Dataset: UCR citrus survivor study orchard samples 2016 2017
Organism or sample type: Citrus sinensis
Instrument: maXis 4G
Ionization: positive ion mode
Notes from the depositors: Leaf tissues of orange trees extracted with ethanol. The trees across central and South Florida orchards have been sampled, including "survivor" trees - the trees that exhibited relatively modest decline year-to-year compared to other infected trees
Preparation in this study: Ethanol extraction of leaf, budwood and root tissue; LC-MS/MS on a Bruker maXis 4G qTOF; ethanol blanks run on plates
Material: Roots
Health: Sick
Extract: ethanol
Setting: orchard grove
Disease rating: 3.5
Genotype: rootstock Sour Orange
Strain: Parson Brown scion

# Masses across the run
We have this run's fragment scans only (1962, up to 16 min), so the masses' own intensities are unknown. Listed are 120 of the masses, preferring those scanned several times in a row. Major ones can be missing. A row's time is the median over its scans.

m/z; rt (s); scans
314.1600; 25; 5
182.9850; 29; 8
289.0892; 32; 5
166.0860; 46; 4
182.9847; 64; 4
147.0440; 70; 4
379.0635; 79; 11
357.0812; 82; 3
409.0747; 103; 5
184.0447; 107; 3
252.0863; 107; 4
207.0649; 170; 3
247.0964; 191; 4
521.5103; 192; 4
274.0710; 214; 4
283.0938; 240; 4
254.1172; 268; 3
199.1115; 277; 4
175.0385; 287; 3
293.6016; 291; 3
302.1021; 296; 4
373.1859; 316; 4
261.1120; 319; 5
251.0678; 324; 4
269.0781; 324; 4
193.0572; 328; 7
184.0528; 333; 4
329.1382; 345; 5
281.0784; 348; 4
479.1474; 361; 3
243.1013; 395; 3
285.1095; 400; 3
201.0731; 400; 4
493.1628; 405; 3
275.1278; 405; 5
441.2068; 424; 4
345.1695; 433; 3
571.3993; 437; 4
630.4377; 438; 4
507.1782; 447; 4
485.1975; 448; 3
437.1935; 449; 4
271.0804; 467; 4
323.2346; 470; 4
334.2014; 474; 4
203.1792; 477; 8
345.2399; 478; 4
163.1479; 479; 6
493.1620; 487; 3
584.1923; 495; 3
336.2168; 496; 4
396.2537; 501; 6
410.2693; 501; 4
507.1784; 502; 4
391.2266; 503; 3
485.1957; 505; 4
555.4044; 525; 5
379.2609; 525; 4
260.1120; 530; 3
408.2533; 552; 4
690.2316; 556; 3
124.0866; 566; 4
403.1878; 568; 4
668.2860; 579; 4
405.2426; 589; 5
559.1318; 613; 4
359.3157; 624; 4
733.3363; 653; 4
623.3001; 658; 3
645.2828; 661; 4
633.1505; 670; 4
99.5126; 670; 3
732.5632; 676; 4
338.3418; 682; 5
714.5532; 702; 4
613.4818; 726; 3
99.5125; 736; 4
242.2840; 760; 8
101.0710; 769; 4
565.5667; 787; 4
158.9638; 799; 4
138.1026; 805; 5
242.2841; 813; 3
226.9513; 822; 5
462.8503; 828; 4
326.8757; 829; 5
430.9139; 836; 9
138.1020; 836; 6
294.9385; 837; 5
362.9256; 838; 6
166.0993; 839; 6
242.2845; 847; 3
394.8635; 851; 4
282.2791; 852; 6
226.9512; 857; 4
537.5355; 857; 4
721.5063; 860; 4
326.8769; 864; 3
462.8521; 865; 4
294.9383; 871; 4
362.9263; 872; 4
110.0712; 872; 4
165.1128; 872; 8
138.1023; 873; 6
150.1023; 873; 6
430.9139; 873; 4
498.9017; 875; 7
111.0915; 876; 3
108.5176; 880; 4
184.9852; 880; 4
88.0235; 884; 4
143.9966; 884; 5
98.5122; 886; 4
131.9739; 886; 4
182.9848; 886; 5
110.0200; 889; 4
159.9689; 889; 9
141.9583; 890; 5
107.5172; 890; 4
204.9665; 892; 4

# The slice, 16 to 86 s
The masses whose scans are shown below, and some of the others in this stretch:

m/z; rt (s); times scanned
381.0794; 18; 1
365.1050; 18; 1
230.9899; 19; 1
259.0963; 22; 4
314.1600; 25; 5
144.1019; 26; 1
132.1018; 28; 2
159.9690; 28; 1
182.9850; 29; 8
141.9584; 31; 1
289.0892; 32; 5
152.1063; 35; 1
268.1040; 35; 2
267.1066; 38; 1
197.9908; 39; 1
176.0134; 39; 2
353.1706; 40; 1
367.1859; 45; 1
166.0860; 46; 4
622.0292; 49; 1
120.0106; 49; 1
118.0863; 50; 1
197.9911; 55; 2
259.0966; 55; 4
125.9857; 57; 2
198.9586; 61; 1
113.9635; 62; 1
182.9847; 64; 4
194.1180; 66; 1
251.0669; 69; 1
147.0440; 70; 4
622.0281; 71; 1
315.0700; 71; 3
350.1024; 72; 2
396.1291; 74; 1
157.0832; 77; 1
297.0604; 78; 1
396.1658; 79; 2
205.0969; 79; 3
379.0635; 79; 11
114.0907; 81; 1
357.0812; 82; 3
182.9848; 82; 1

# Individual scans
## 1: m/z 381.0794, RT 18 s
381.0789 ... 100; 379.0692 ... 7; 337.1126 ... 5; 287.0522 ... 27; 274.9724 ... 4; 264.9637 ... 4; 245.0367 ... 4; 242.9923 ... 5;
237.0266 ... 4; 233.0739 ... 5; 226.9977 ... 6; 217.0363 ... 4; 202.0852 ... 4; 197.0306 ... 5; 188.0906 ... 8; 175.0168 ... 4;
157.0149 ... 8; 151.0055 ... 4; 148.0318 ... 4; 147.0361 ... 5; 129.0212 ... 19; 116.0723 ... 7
Best ion formula, uncertain: C12H22KO11+. Another ion of the same compound would help confirm this.

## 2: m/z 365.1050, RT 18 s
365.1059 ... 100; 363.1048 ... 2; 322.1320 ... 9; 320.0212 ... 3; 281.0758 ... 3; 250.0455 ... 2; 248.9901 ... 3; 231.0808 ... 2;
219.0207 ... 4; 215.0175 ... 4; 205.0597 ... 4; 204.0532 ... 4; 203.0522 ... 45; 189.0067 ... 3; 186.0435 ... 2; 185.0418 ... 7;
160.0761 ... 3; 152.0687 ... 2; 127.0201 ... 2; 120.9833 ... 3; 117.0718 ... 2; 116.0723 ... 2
Ion formula C12H22NaO11+; adduct and structure open. Estimated probability 0.90.
Peaks: 185.0418 = C6H10NaO5+ loss of C6H12O6; 203.0522 = C6H12NaO6+ loss of C6H10O5; 215.0175 = C6H8NaO7+ loss of C6H14O4; 365.1059 = C12H22NaO11+ (precursor)

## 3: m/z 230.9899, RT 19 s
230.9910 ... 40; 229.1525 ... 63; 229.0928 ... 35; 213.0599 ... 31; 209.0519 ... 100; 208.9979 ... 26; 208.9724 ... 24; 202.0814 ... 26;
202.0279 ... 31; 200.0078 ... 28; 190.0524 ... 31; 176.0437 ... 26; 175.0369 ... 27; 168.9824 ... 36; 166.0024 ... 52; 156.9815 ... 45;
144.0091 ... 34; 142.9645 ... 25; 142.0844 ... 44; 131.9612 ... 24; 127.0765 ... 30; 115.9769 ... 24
Best ion formula, uncertain: C6H8KO7+. Another ion of the same compound would help confirm this.

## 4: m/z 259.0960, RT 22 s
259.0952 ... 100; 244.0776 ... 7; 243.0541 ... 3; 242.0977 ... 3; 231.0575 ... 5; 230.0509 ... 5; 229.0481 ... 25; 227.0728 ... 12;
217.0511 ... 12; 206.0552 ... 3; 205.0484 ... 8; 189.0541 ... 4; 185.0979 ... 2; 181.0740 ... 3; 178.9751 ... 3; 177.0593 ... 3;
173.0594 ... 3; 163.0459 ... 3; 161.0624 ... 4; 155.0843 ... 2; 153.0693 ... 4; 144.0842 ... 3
Ion formula C15H15O4+; adduct and structure open. Estimated probability 0.98.
Peaks: 153.0693 = C12H9+ loss of C3H6O4; 155.0843 = C12H11+ loss of C3H4O4; 173.0594 = C11H9O2+ loss of C4H6O2; 189.0541 = C11H9O3+ loss of C4H6O; 205.0484 = C11H9O4+ loss of C4H6; 217.0511 = C12H9O4+ loss of C3H6; 229.0481 = C13H9O4+ loss of C2H6; 259.0952 = C15H15O4+ (precursor)
Structure candidates for C15H14O4 [M+H]+, most likely first: 7% 5-Methoxyseselin, COc1cc2c(c3oc(=O)ccc13)C=CC(C)(C)O2; 5% 4-methoxy-8,8-dimethylpyrano[2,3-f]chromen-2-one, COc1cc(=O)oc2c3c(ccc12)OC(C)(C)C=C3; 3% Alloxanthoxyletin, COc1cc2oc(=O)ccc2c2c1C=CC(C)(C)O2; 85% none of these

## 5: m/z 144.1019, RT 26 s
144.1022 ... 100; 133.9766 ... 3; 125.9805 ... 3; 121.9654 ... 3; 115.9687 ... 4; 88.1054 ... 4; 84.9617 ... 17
Ion formula C7H14NO2+; adduct and structure open.

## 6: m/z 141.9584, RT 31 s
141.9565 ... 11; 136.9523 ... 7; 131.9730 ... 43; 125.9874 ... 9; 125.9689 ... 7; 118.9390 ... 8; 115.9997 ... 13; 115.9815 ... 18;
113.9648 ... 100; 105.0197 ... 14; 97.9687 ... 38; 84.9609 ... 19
Reads as inorganic or metal-containing ion. Estimated probability 0.80.

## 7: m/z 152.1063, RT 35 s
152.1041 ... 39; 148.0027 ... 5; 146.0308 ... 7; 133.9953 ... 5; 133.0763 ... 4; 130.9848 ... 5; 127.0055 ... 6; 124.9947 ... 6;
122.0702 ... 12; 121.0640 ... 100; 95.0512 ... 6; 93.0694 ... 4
Ion formula C9H14NO+; adduct and structure open. A better scan would help confirm this. Estimated probability 0.95.
Peaks: 93.0694 = C7H9+ loss of C2H5NO; 121.0640 = C8H9O+ loss of CH5N

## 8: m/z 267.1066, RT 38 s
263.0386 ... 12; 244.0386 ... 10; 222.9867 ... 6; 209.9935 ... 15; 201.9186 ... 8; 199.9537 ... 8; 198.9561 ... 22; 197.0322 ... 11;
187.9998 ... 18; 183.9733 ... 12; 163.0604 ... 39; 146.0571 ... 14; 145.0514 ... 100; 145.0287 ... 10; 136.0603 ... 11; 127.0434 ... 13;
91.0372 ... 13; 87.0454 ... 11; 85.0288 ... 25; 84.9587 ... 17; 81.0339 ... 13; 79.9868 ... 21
Best ion formula, uncertain: C10H19O8+. Some main peaks are unassigned, so the spectrum may be mixed.

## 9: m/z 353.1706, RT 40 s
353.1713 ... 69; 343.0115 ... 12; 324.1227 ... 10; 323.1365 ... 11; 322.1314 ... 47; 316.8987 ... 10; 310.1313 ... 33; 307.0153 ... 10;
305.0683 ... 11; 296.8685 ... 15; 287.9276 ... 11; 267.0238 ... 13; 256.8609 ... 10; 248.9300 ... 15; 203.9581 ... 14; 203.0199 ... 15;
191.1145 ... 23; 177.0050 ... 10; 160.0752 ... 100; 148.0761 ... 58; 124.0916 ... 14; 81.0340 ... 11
Best ion formula, uncertain: C17H25N2O6+.

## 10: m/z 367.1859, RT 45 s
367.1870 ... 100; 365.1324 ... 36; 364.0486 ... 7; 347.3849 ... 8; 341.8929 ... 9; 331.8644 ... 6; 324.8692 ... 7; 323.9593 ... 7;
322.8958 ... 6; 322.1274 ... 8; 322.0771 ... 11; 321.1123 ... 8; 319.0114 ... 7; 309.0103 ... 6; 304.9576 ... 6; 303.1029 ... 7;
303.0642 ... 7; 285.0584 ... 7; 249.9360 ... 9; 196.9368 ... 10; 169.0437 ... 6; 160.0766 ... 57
Ion formula C18H27N2O6+; adduct and structure open. A better scan would help confirm this.

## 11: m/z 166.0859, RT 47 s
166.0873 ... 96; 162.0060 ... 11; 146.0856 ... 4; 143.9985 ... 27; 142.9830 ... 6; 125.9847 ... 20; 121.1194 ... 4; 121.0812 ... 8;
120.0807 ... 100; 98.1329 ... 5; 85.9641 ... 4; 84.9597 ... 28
[M+H]+ of C9H11NO2, probably Phenylalanine, NC(Cc1ccccc1)C(=O)O. Estimated probability 0.88.
Peaks: 120.0807 = C8H10N+ phenylalanine immonium; 166.0873 = C9H12NO2+ (precursor)
Structure candidates for C9H11NO2 [M+H]+, most likely first: 88% Phenylalanine, NC(Cc1ccccc1)C(=O)O; 12% none of these

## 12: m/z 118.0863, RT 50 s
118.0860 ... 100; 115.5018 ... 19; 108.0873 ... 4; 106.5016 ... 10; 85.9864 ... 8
Best ion formula, uncertain: C5H12NO2+. A better scan would help confirm this.

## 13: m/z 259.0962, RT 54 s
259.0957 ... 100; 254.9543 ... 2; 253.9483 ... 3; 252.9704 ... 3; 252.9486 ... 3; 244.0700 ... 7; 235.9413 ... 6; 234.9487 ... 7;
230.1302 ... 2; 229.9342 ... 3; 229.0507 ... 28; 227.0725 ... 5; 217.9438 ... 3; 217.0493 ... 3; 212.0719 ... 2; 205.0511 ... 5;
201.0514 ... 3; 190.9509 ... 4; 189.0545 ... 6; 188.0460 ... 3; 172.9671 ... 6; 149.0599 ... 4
Ion formula C15H15O4+; adduct and structure open.

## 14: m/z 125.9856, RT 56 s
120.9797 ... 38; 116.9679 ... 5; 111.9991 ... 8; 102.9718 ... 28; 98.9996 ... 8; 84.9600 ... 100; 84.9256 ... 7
Probably not a sample metabolite as such: calcium adduct ion, CaC3H4NO2+. Estimated probability 0.65.

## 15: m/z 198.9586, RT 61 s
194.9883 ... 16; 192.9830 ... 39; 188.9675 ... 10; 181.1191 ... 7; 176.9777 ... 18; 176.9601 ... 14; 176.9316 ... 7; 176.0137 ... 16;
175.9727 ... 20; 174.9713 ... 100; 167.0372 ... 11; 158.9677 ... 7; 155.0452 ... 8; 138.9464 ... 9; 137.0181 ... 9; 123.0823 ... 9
Reads as inorganic or metal-containing ion. A better scan would help confirm this. Estimated probability 0.76.

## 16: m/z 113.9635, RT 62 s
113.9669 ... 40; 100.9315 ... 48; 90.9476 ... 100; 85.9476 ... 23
Probably not a sample metabolite as such: iron adduct ion, FeC2H4NO+. A better scan would help confirm this. Estimated probability 0.92.

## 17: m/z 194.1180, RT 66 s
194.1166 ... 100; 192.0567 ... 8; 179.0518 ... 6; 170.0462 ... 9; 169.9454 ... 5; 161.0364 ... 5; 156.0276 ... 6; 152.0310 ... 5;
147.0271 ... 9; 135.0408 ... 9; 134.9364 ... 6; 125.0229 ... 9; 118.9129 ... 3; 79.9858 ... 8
Best ion formula, uncertain: C11H16NO2+. A better scan would help confirm this.

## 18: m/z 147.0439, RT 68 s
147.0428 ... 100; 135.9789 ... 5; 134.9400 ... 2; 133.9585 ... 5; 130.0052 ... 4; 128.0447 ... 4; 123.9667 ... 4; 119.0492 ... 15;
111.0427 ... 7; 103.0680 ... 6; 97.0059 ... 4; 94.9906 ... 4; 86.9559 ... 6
Ion formula C9H7O2+; adduct and structure open.

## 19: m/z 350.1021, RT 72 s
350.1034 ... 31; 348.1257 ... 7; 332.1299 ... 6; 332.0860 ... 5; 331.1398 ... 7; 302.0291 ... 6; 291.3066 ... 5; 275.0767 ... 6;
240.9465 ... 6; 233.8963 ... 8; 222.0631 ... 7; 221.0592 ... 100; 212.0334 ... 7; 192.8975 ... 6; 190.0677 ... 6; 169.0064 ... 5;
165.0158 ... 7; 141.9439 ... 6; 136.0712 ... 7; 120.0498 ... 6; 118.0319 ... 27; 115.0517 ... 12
Best ion formula, uncertain: C20H16NO5+. Estimated probability 0.54.
Peaks: 221.0592 = C15H9O2+ loss of C5H7NO3; 350.1034 = C20H16NO5+ (precursor)

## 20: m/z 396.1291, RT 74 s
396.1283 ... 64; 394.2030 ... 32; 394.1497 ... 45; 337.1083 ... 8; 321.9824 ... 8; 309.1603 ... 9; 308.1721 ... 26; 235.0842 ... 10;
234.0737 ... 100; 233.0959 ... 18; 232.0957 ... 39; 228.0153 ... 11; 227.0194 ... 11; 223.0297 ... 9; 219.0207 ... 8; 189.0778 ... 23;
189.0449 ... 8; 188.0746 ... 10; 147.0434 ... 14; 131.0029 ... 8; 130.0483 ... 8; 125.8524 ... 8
Ion C18H22NO9+, likely [M+H]+ of C18H21NO9; structure open. A better scan would help confirm this. Estimated probability 0.89.
Peaks: 130.0483 = C5H8NO3+; 147.0434 = C9H7O2+; 227.0194 = C9H7O7+ loss of C9H15NO2; 228.0153 = C8H6NO7+ loss of C10H16O2; 232.0957 = C13H14NO3+ loss of C5H8O6; 233.0959 = C17H13O+; 396.1283 = C18H22NO9+ (precursor)

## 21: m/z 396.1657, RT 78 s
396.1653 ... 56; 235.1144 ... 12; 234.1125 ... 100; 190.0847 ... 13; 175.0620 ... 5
Ion C19H26NO8+, likely [M+H]+ of C19H25NO8; structure open. Estimated probability 0.90.
Peaks: 190.0847 = C11H12NO2+; 234.1125 = C13H16NO3+ loss of C6H10O5; 396.1653 = C19H26NO8+ (precursor)
Structure candidates for C19H25NO8 [M+H]+, most likely first: 12% CC(O)Cc1cc(=O)c2cc(OC3OC(CO)C(O)C(O)C3O)ccc2n1C (in silico); 88% none of these

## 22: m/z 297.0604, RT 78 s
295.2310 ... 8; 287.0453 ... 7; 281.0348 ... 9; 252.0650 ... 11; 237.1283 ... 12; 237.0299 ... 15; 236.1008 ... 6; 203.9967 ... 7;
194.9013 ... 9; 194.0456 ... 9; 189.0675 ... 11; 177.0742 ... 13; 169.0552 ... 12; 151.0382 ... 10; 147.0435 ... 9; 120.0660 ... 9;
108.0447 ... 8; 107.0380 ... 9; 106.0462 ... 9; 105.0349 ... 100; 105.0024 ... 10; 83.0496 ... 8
Best ion formula, uncertain: C13H13O8+. A better scan would help confirm this.

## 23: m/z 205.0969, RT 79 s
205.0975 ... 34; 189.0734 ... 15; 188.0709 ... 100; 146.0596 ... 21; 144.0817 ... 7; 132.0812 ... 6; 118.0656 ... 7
[M+H]+ of C11H12N2O2, probably Tryptophan, NC(Cc1c[nH]c2ccccc12)C(=O)O. Estimated probability 0.84.
Peaks: 118.0656 = C8H8N+ (*c1c[nH]c2ccccc12); 132.0812 = C9H10N+ (*Cc1c[nH]c2ccccc12); 144.0817 = C10H10N+ loss of CH3NO2; 146.0596 = C9H8NO+ loss of C2H5NO; 188.0709 = C11H10NO2+ loss of NH3; 205.0975 = C11H13N2O2+ (precursor)
Structure candidates for C11H12N2O2 [M+H]+, most likely first: 84% Tryptophan, NC(Cc1c[nH]c2ccccc12)C(=O)O; 16% none of these

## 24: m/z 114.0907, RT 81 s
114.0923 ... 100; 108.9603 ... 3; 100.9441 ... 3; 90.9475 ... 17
Best ion formula, uncertain: C6H12NO+. A better scan would help confirm this.

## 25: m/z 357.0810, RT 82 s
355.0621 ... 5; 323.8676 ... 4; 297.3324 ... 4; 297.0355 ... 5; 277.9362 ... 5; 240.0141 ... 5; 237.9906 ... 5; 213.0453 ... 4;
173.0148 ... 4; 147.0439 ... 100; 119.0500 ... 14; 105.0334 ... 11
Ion C15H17O10+, likely [M+H]+ of C15H16O10; structure open. Another ion of the same compound would help confirm this. Estimated probability 0.71.
Peaks: 105.0334 = C7H5O+; 119.0500 = C8H7O+; 147.0439 = C9H7O2+

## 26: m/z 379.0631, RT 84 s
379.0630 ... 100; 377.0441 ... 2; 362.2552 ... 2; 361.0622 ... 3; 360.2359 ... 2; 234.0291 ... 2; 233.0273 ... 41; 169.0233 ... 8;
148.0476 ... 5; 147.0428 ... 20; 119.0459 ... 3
Elutes with scan 25, and the two masses fit one molecule, C15H16O10, as [M+H]+ there and [M+Na]+ here. [M+Na]+ of C15H16O10; best candidate, uncertain: Coumaroyl + C6H9O8, O=C(C=Cc1ccc(O)cc1)OC(C(=O)O)C(O)C(O)C(O)C(=O)O. Estimated probability 0.63.
Peaks: 119.0459 = C6H8NaO+; 379.0630 = C15H16NaO10+ (precursor)
Structure candidates for C15H16O10 [M+Na]+, most likely first: 63% Coumaroyl + C6H9O8, O=C(C=Cc1ccc(O)cc1)OC(C(=O)O)C(O)C(O)C(O)C(=O)O; 37% none of these

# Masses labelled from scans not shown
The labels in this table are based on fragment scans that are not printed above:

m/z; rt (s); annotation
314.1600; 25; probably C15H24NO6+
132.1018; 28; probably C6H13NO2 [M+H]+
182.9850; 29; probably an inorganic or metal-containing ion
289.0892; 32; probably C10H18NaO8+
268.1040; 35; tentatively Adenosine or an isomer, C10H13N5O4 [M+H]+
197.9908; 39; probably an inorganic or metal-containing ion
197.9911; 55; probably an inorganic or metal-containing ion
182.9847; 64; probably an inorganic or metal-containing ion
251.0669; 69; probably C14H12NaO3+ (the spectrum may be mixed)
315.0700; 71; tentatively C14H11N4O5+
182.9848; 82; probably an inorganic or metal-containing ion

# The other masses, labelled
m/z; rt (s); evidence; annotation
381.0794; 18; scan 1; tentatively C12H22KO11+
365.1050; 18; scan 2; C12H22NaO11+
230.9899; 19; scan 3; tentatively C6H8KO7+
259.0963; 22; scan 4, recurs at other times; C15H15O4+ (perhaps background, or a peak's tail)
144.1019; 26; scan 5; probably C7H14NO2+
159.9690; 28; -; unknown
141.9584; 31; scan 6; probably an inorganic or metal-containing ion
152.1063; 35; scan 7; probably C9H14NO+
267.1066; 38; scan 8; tentatively C10H19O8+ (the spectrum may be mixed)
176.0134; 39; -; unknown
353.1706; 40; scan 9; tentatively C17H25N2O6+
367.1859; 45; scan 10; probably C18H27N2O6+
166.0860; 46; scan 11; likely Phenylalanine, C9H11NO2 [M+H]+
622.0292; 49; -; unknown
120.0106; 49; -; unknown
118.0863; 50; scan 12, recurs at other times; tentatively C5H12NO2+ (perhaps background, or a peak's tail)
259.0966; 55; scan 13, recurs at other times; probably C15H15O4+ (perhaps background, or a peak's tail)
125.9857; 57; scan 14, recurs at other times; probably a calcium adduct ion (perhaps background, or a peak's tail)
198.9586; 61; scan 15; probably an inorganic or metal-containing ion
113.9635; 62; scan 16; probably an iron adduct ion
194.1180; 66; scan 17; tentatively C11H16NO2+
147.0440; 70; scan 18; probably C9H7O2+
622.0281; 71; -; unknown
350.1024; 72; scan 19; tentatively C20H16NO5+
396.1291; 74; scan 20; probably C18H21NO9 [M+H]+
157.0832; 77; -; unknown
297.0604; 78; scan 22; tentatively C13H13O8+
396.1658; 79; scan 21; probably C19H25NO8 [M+H]+
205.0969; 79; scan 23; likely Tryptophan, C11H12N2O2 [M+H]+
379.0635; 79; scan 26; tentatively Coumaroyl + C6H9O8, C15H16O10 [M+Na]+
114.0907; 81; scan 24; tentatively C6H12NO+
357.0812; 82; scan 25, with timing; probably [M+H]+ of the molecule that gives 379.0635 (tentatively Coumaroyl + C6H9O8)

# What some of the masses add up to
- At 79 s, 2 masses probably come from one molecule, tentatively Coumaroyl + C6H9O8 (C15H16O10): 379.0635 [M+Na]+ and 357.0812 [M+H]+.